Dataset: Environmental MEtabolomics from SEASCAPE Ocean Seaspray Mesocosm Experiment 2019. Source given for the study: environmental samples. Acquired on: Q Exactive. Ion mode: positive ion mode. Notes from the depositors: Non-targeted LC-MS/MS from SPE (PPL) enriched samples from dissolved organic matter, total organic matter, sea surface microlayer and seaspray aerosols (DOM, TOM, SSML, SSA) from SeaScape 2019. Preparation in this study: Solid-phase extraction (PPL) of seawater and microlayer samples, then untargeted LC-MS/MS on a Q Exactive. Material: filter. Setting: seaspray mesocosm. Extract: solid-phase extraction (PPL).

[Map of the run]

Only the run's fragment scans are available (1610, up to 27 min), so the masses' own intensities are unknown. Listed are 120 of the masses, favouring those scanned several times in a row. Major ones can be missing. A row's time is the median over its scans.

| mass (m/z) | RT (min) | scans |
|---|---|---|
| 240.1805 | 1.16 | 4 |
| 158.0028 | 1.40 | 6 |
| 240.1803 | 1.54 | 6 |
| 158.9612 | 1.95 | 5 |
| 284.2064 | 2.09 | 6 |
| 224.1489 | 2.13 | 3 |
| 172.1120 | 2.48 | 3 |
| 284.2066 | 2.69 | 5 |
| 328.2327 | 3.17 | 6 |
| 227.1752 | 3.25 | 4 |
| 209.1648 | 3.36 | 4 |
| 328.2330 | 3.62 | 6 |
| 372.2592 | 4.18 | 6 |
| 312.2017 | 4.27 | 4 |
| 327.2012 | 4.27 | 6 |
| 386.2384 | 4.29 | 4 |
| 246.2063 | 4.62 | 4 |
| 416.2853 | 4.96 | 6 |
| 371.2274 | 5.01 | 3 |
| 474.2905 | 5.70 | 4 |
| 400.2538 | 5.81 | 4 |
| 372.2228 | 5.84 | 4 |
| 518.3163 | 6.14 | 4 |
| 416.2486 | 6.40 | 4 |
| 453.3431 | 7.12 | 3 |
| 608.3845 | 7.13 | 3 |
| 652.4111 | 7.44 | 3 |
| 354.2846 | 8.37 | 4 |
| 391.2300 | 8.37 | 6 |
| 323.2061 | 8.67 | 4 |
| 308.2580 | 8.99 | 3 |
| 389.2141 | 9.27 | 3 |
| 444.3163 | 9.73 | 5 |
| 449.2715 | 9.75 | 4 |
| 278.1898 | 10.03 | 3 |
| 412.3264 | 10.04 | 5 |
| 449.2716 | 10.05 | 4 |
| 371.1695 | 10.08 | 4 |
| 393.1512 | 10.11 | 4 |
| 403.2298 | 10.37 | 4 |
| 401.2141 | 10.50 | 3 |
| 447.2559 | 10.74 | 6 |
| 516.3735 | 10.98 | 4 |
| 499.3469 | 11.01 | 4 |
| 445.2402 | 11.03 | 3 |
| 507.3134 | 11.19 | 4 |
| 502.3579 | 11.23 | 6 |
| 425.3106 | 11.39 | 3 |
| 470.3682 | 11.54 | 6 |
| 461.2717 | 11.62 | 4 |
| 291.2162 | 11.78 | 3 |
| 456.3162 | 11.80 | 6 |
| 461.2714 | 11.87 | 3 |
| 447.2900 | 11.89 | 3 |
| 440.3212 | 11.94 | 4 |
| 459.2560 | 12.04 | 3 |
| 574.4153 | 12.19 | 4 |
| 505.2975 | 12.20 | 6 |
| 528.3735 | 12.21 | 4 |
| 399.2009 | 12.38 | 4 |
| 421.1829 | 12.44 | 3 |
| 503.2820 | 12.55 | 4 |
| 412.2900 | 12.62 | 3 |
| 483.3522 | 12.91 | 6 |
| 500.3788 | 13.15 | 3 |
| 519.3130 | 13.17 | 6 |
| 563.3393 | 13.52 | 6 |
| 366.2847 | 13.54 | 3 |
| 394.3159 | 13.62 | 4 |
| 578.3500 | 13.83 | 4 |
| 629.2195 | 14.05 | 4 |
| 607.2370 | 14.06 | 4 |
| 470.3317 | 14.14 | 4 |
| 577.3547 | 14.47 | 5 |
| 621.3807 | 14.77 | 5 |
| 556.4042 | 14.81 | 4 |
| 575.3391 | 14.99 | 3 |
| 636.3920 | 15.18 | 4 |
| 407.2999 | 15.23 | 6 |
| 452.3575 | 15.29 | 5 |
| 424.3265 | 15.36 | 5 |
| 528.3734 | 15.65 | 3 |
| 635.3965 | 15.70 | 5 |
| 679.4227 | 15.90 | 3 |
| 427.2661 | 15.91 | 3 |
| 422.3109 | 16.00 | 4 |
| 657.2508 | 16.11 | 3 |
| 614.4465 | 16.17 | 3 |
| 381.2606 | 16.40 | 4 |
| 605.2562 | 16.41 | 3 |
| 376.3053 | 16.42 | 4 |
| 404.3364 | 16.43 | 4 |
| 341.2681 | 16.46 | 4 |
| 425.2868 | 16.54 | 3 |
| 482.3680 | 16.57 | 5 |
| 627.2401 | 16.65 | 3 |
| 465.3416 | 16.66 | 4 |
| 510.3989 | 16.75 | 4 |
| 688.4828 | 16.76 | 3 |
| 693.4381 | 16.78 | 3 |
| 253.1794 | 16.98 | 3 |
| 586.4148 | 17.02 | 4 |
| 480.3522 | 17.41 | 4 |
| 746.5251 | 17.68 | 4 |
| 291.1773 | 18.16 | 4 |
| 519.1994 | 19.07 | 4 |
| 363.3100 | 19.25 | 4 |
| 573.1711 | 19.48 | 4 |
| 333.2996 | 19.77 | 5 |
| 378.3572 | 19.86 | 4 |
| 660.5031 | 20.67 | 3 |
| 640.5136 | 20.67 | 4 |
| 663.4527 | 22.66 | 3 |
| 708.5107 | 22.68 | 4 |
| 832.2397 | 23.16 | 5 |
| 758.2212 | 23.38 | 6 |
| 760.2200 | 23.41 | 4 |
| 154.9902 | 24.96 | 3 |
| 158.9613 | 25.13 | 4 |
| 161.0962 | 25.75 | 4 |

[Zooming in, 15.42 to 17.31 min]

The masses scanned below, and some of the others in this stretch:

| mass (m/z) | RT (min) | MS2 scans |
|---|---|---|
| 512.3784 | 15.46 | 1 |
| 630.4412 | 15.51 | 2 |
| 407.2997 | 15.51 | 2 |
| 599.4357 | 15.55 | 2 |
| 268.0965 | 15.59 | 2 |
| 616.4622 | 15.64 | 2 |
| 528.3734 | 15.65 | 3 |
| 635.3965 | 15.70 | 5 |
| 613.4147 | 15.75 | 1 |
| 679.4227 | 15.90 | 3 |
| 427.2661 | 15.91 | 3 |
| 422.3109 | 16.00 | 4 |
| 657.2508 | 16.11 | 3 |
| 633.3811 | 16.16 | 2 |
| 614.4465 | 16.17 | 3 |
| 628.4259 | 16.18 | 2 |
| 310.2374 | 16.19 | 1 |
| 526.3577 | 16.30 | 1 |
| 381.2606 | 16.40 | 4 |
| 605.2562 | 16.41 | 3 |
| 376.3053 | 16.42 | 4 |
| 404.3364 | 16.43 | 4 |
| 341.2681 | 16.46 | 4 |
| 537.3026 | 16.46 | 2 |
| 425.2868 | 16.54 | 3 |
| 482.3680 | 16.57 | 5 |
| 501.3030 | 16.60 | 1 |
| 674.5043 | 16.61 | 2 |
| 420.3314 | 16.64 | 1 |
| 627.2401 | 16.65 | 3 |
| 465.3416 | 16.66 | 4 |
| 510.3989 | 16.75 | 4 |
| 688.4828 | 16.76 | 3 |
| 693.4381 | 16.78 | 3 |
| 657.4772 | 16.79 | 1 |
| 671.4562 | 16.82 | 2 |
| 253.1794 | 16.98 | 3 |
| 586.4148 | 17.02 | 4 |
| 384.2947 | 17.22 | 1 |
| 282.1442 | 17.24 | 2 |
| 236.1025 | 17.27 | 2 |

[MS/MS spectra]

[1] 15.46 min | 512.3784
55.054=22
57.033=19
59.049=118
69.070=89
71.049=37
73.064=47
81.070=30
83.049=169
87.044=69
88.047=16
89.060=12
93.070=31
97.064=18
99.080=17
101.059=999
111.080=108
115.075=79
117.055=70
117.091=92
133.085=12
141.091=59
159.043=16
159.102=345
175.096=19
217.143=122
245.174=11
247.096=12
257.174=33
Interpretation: Candidate ion formulas, none certain: C25H54NO9+, score 0.68. If right, neutral C25H50O9, [M+NH4]+. If C25H54NO9+: fragments: 217.143 C11H21O4+, 159.102 C8H15O3+, 141.091 C8H13O2+, 117.091 C6H13O2+, 117.055 C5H9O3+, 115.075 C6H11O2+, 111.080 C7H11O+, 101.059 C5H9O2+, 87.044 C4H7O2+, 83.049 C5H7O+, 73.064 C4H9O+, 69.070 C5H9+, 59.049 C3H7O+.

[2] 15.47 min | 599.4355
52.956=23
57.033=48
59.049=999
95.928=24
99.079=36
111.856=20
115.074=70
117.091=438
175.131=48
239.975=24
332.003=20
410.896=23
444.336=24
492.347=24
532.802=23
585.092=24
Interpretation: Neutral formula C30H62O11 ([M+H]+); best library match PPG (10), SMILES CC(O)COC(C)COC(C)COC(C)COC(C)COC(C)COC(C)COC(C)COC(C)COC(C)CO.
Fragment ions:
- 117.091 C6H13O2+
- 115.074 C6H11O2+
- 99.079 C6H11O+
- 59.049 C3H7O+
- 57.033 C3H5O+

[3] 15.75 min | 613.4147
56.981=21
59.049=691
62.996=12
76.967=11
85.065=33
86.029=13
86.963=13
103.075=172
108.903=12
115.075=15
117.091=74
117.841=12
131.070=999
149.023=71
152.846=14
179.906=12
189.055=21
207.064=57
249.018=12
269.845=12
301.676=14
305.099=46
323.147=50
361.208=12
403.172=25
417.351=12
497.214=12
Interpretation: Ion formula C30H61O12+; adduct and structure open. Another ion of the same compound would help confirm this. Estimated probability 0.97.
Fragment ions:
- 149.023 C8H5O3+
- 131.070 C6H11O3+
- 117.091 C6H13O2+
- 103.075 C5H11O2+
- 59.049 C3H7O+

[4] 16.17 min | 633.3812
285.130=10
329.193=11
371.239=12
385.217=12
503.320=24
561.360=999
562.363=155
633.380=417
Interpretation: Ion C30H58NaO12+, likely [M+Na]+ of C30H58O12; structure open. Another ion of the same compound would help confirm this. Estimated probability 0.91.
Fragment ions:
- 633.380 C30H58NaO12+ precursor
- 561.360 C27H54NaO10+ loss of C3H4O2

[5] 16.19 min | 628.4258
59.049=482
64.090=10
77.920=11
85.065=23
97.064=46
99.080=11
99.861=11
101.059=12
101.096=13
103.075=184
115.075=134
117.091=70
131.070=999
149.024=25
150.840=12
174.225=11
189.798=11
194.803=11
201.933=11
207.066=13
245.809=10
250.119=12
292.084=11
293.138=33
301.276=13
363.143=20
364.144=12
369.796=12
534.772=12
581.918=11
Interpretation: Elutes with scan 4, and the two masses fit one molecule, C30H58O12, as [M+Na]+ there and [M+NH4]+ here. The ion is then C30H62NO12+.
Fragment ions:
- 131.070 C6H11O3+
- 117.091 C6H13O2+
- 115.075 C6H11O2+
- 103.075 C5H11O2+
- 97.064 C6H9O+
- 59.049 C3H7O+

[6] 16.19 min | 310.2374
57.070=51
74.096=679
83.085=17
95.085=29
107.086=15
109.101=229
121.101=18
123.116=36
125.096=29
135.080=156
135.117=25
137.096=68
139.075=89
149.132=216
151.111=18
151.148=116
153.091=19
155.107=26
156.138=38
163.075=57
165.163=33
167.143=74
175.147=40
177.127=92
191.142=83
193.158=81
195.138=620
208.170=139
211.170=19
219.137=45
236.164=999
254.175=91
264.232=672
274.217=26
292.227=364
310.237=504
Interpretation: Ion C18H32NO3+, likely [M+H]+ of C18H31NO3; structure open. Estimated probability 0.92.
Fragment ions:
- 310.237 C18H32NO3+ precursor
- 292.227 C18H30NO2+ loss of H2O
- 264.232 C17H30NO+ loss of CH2O2
- 254.175 C14H24NO3+ loss of C4H8
- 236.164 C14H22NO2+ loss of C4H10O
- 208.170 C13H22NO+
- 195.138 C12H19O2+
- 193.158 C13H21O+
- 191.142 C13H19O+
- 177.127 C12H17O+
- 175.147 C13H19+
- 167.143 C11H19O+
- 163.075 C10H11O2+
- 151.148 C11H19+
- 149.132 C11H17+
- 139.075 C8H11O2+
- 137.096 C9H13O+
- 135.080 C9H11O+
- 109.101 C8H13+
- 74.096 C4H12N+
- 57.070 C4H9+

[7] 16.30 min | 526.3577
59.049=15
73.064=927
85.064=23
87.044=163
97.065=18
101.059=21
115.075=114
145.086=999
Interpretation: Best ion formula, uncertain: C25H52NO10+. Estimated probability 0.65.
Fragment ions:
- 145.086 C7H13O3+
- 115.075 C6H11O2+
- 87.044 C4H7O2+
- 73.064 C4H9O+

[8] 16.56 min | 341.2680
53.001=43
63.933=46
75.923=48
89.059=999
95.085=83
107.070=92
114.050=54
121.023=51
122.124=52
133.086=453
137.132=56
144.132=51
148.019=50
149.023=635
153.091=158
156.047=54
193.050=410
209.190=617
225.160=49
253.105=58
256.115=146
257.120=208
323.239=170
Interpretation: Ion C20H37O4+, likely [M+H]+ of C20H36O4; structure open. Estimated probability 0.80.
Fragment ions:
- 209.190 C14H25O+
- 153.091 C9H13O2+
- 137.132 C10H17+
- 107.070 C4H11O3+
- 95.085 C7H11+

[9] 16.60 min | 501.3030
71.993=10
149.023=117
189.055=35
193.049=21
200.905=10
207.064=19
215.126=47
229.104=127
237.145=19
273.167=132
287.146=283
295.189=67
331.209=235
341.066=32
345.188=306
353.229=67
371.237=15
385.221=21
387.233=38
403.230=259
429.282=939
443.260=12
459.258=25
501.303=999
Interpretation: Ion C24H46NaO9+, likely [M+Na]+ of C24H46O9; structure open. Another ion of the same compound would help confirm this. Estimated probability 0.80.
Fragment ions:
- 501.303 C24H46NaO9+ precursor
- 429.282 C21H42NaO7+ loss of C3H4O2
- 403.230 C18H36NaO8+ loss of C6H10O
- 353.229 C18H34NaO5+
- 345.188 C15H30NaO7+
- 331.209 C15H32NaO6+
- 287.146 C12H24NaO6+
- 273.167 C12H26NaO5+
- 229.104 C9H18NaO5+
- 215.126 C9H20NaO4+
- 149.023 C8H5O3+

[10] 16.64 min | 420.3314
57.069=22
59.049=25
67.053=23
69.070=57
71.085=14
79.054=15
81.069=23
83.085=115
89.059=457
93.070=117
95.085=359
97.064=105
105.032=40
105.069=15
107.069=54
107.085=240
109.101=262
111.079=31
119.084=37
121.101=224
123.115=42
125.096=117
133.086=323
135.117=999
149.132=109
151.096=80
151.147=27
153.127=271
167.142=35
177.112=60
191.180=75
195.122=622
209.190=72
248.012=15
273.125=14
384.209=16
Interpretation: Ion C22H46NO6+, likely [M+NH4]+ of C22H42O6; structure open. Estimated probability 0.91.
Fragment ions:
- 209.190 C14H25O+
- 195.122 C8H19O5+
- 191.180 C14H23+
- 153.127 C10H17O+
- 151.096 C6H15O4+
- 149.132 C11H17+
- 135.117 C10H15+
- 125.096 C8H13O+
- 121.101 C9H13+
- 109.101 C8H13+
- 107.085 C8H11+
- 107.069 C4H11O3+
- 105.032 C7H5O+
- 97.064 C6H9O+
- 95.085 C7H11+
- 93.070 C7H9+
- 83.085 C6H11+
- 69.070 C5H9+

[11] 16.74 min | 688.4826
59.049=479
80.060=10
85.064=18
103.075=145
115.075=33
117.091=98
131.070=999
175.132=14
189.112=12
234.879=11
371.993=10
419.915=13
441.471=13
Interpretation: Ion C33H70NO13+, likely [M+NH4]+ of C33H66O13; structure open. Estimated probability 0.96.
Fragment ions:
- 131.070 C6H11O3+
- 117.091 C6H13O2+
- 103.075 C5H11O2+
- 59.049 C3H7O+
Structure candidates for C33H66O13 [M+NH4]+, most likely first:
- CC(O)COC(C)COC(C)COC(C)COC(C)COC(C)COC(C)COC(C)COC(C)COC(C)COC(C)C(=O)O (in silico), p=10%
- CC(O)COC(C)COC(C)COC(C)COC(C)COC(C)COC(C)COC(C)COC(C)COC(C)COCCC(=O)O, p=8%
- other, p=82%

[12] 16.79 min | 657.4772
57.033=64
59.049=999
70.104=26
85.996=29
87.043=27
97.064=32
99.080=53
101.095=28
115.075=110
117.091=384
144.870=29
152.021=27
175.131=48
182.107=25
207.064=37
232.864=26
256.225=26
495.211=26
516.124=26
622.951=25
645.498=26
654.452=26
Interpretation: C33H68O12, seen as [M+H]+; assigned to PPG (11), CC(O)COC(C)COC(C)COC(C)COC(C)COC(C)COC(C)COC(C)COC(C)COC(C)COC(C)CO. Estimated probability 0.91.
Fragment ions:
- 117.091 C6H13O2+
- 115.075 C6H11O2+
- 99.080 C6H11O+
- 59.049 C3H7O+
- 57.033 C3H5O+
Structure candidates for C33H68O12 [M+H]+, most likely first:
- PPG (11), CC(O)COC(C)COC(C)COC(C)COC(C)COC(C)COC(C)COC(C)COC(C)COC(C)COC(C)CO, p=91%
- other, p=9%

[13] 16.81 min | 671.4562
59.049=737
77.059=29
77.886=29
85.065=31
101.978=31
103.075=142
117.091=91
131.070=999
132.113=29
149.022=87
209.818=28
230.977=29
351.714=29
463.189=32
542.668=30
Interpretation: Elutes with scan 11, and the two masses fit one molecule, C33H66O13, as [M+NH4]+ there and [M+H]+ here. So this ion is probably C33H67O13+.
Fragment ions:
- 149.022 C8H5O3+
- 131.070 C6H11O3+
- 117.091 C6H13O2+
- 103.075 C5H11O2+
- 59.049 C3H7O+

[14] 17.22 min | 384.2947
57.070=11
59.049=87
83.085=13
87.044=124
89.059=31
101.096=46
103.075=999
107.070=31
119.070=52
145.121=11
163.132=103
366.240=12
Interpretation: Ion C18H42NO7+, likely [M+NH4]+ of C18H38O7; structure open. Estimated probability 0.94.
Fragment ions:
- 163.132 C8H19O3+
- 119.070 C5H11O3+
- 103.075 C5H11O2+
- 101.096 C6H13O+
- 87.044 C4H7O2+
- 59.049 C3H7O+
Structure candidates for C18H38O7 [M+NH4]+, most likely first:
- CCCCOCCOCCOCOCOCCOCCOCCCC (in silico), p=21%
- other, p=79%

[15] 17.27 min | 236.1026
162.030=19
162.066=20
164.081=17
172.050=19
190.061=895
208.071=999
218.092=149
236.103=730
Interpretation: Ion formula C11H14N3O3+; adduct and structure open. Estimated probability 1.00.
Fragment ions:
- 236.103 C11H14N3O3+ precursor
- 218.092 C11H12N3O2+ loss of H2O
- 208.071 C9H10N3O3+ loss of C2H4
- 190.061 C9H8N3O2+ loss of C2H6O

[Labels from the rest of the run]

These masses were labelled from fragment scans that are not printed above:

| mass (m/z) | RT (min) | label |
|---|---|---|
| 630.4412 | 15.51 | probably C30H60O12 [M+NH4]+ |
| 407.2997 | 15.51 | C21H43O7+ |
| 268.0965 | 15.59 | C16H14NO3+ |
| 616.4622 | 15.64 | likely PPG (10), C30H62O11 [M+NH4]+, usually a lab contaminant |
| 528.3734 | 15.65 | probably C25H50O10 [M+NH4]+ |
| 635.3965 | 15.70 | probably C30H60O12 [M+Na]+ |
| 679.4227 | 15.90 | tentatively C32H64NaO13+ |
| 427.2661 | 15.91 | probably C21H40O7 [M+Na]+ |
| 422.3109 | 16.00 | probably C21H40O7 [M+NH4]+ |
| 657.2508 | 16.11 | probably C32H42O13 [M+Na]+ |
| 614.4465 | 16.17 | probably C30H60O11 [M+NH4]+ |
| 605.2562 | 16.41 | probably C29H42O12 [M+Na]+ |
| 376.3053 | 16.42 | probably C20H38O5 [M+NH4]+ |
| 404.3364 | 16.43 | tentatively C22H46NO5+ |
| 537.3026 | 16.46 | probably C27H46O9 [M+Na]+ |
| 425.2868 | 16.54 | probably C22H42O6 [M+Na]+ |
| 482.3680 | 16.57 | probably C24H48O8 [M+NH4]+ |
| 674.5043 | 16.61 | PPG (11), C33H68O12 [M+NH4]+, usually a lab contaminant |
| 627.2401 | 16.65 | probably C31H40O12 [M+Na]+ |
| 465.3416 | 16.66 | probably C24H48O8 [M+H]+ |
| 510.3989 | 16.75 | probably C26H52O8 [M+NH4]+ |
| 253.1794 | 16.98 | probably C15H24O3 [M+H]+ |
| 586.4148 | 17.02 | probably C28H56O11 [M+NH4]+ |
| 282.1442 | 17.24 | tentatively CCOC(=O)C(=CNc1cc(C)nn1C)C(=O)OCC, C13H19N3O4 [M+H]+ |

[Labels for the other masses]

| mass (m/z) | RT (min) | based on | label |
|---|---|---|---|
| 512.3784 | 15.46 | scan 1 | unlabelled |
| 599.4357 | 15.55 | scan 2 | putatively PPG (10), C30H62O11 [M+H]+, usually a lab contaminant |
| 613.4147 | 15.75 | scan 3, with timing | probably [M+H]+ of the molecule that gives 635.3965 (C30H60O12) |
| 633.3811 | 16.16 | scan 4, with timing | probably [M+Na]+ of the molecule that gives 628.4259 (C30H58O12) |
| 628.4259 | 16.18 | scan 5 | probably C30H58O12 [M+NH4]+ |
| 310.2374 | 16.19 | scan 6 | probably C18H31NO3 [M+H]+ |
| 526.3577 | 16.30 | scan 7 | tentatively C25H52NO10+ |
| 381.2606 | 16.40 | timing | probably [M+Na]+ of the molecule that gives 376.3053 (C20H38O5) |
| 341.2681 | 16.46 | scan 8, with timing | probably [M+H-H2O]+ of the molecule that gives 376.3053 (C20H38O5) |
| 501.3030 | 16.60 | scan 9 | probably C24H46O9 [M+Na]+ |
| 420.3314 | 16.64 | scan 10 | probably C22H42O6 [M+NH4]+ |
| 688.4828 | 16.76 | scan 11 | probably C33H66O13 [M+NH4]+ |
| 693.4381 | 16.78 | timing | probably [M+Na]+ of the molecule that gives 688.4828 (C33H66O13) |
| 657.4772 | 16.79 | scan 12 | PPG (11), C33H68O12 [M+H]+, usually a lab contaminant |
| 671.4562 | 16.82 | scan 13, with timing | probably [M+H]+ of the molecule that gives 688.4828 (C33H66O13) |
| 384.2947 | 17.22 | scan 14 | probably C18H38O7 [M+NH4]+ |
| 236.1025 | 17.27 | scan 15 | C11H14N3O3+ |

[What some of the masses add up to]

- At 15.70 min, 2 masses probably come from one molecule, C30H60O12: 635.3965 [M+Na]+ and 613.4147 [M+H]+.
- At 16.18 min, 2 masses probably come from one molecule, C30H58O12: 628.4259 [M+NH4]+ and 633.3811 [M+Na]+.
- At 16.42 min, 3 masses probably come from one molecule, C20H38O5: 376.3053 [M+NH4]+, 381.2606 [M+Na]+ and 341.2681 [M+H-H2O]+.
- At 16.76 min, 3 masses probably come from one molecule, C33H66O13: 688.4828 [M+NH4]+, 671.4562 [M+H]+ and 693.4381 [M+Na]+.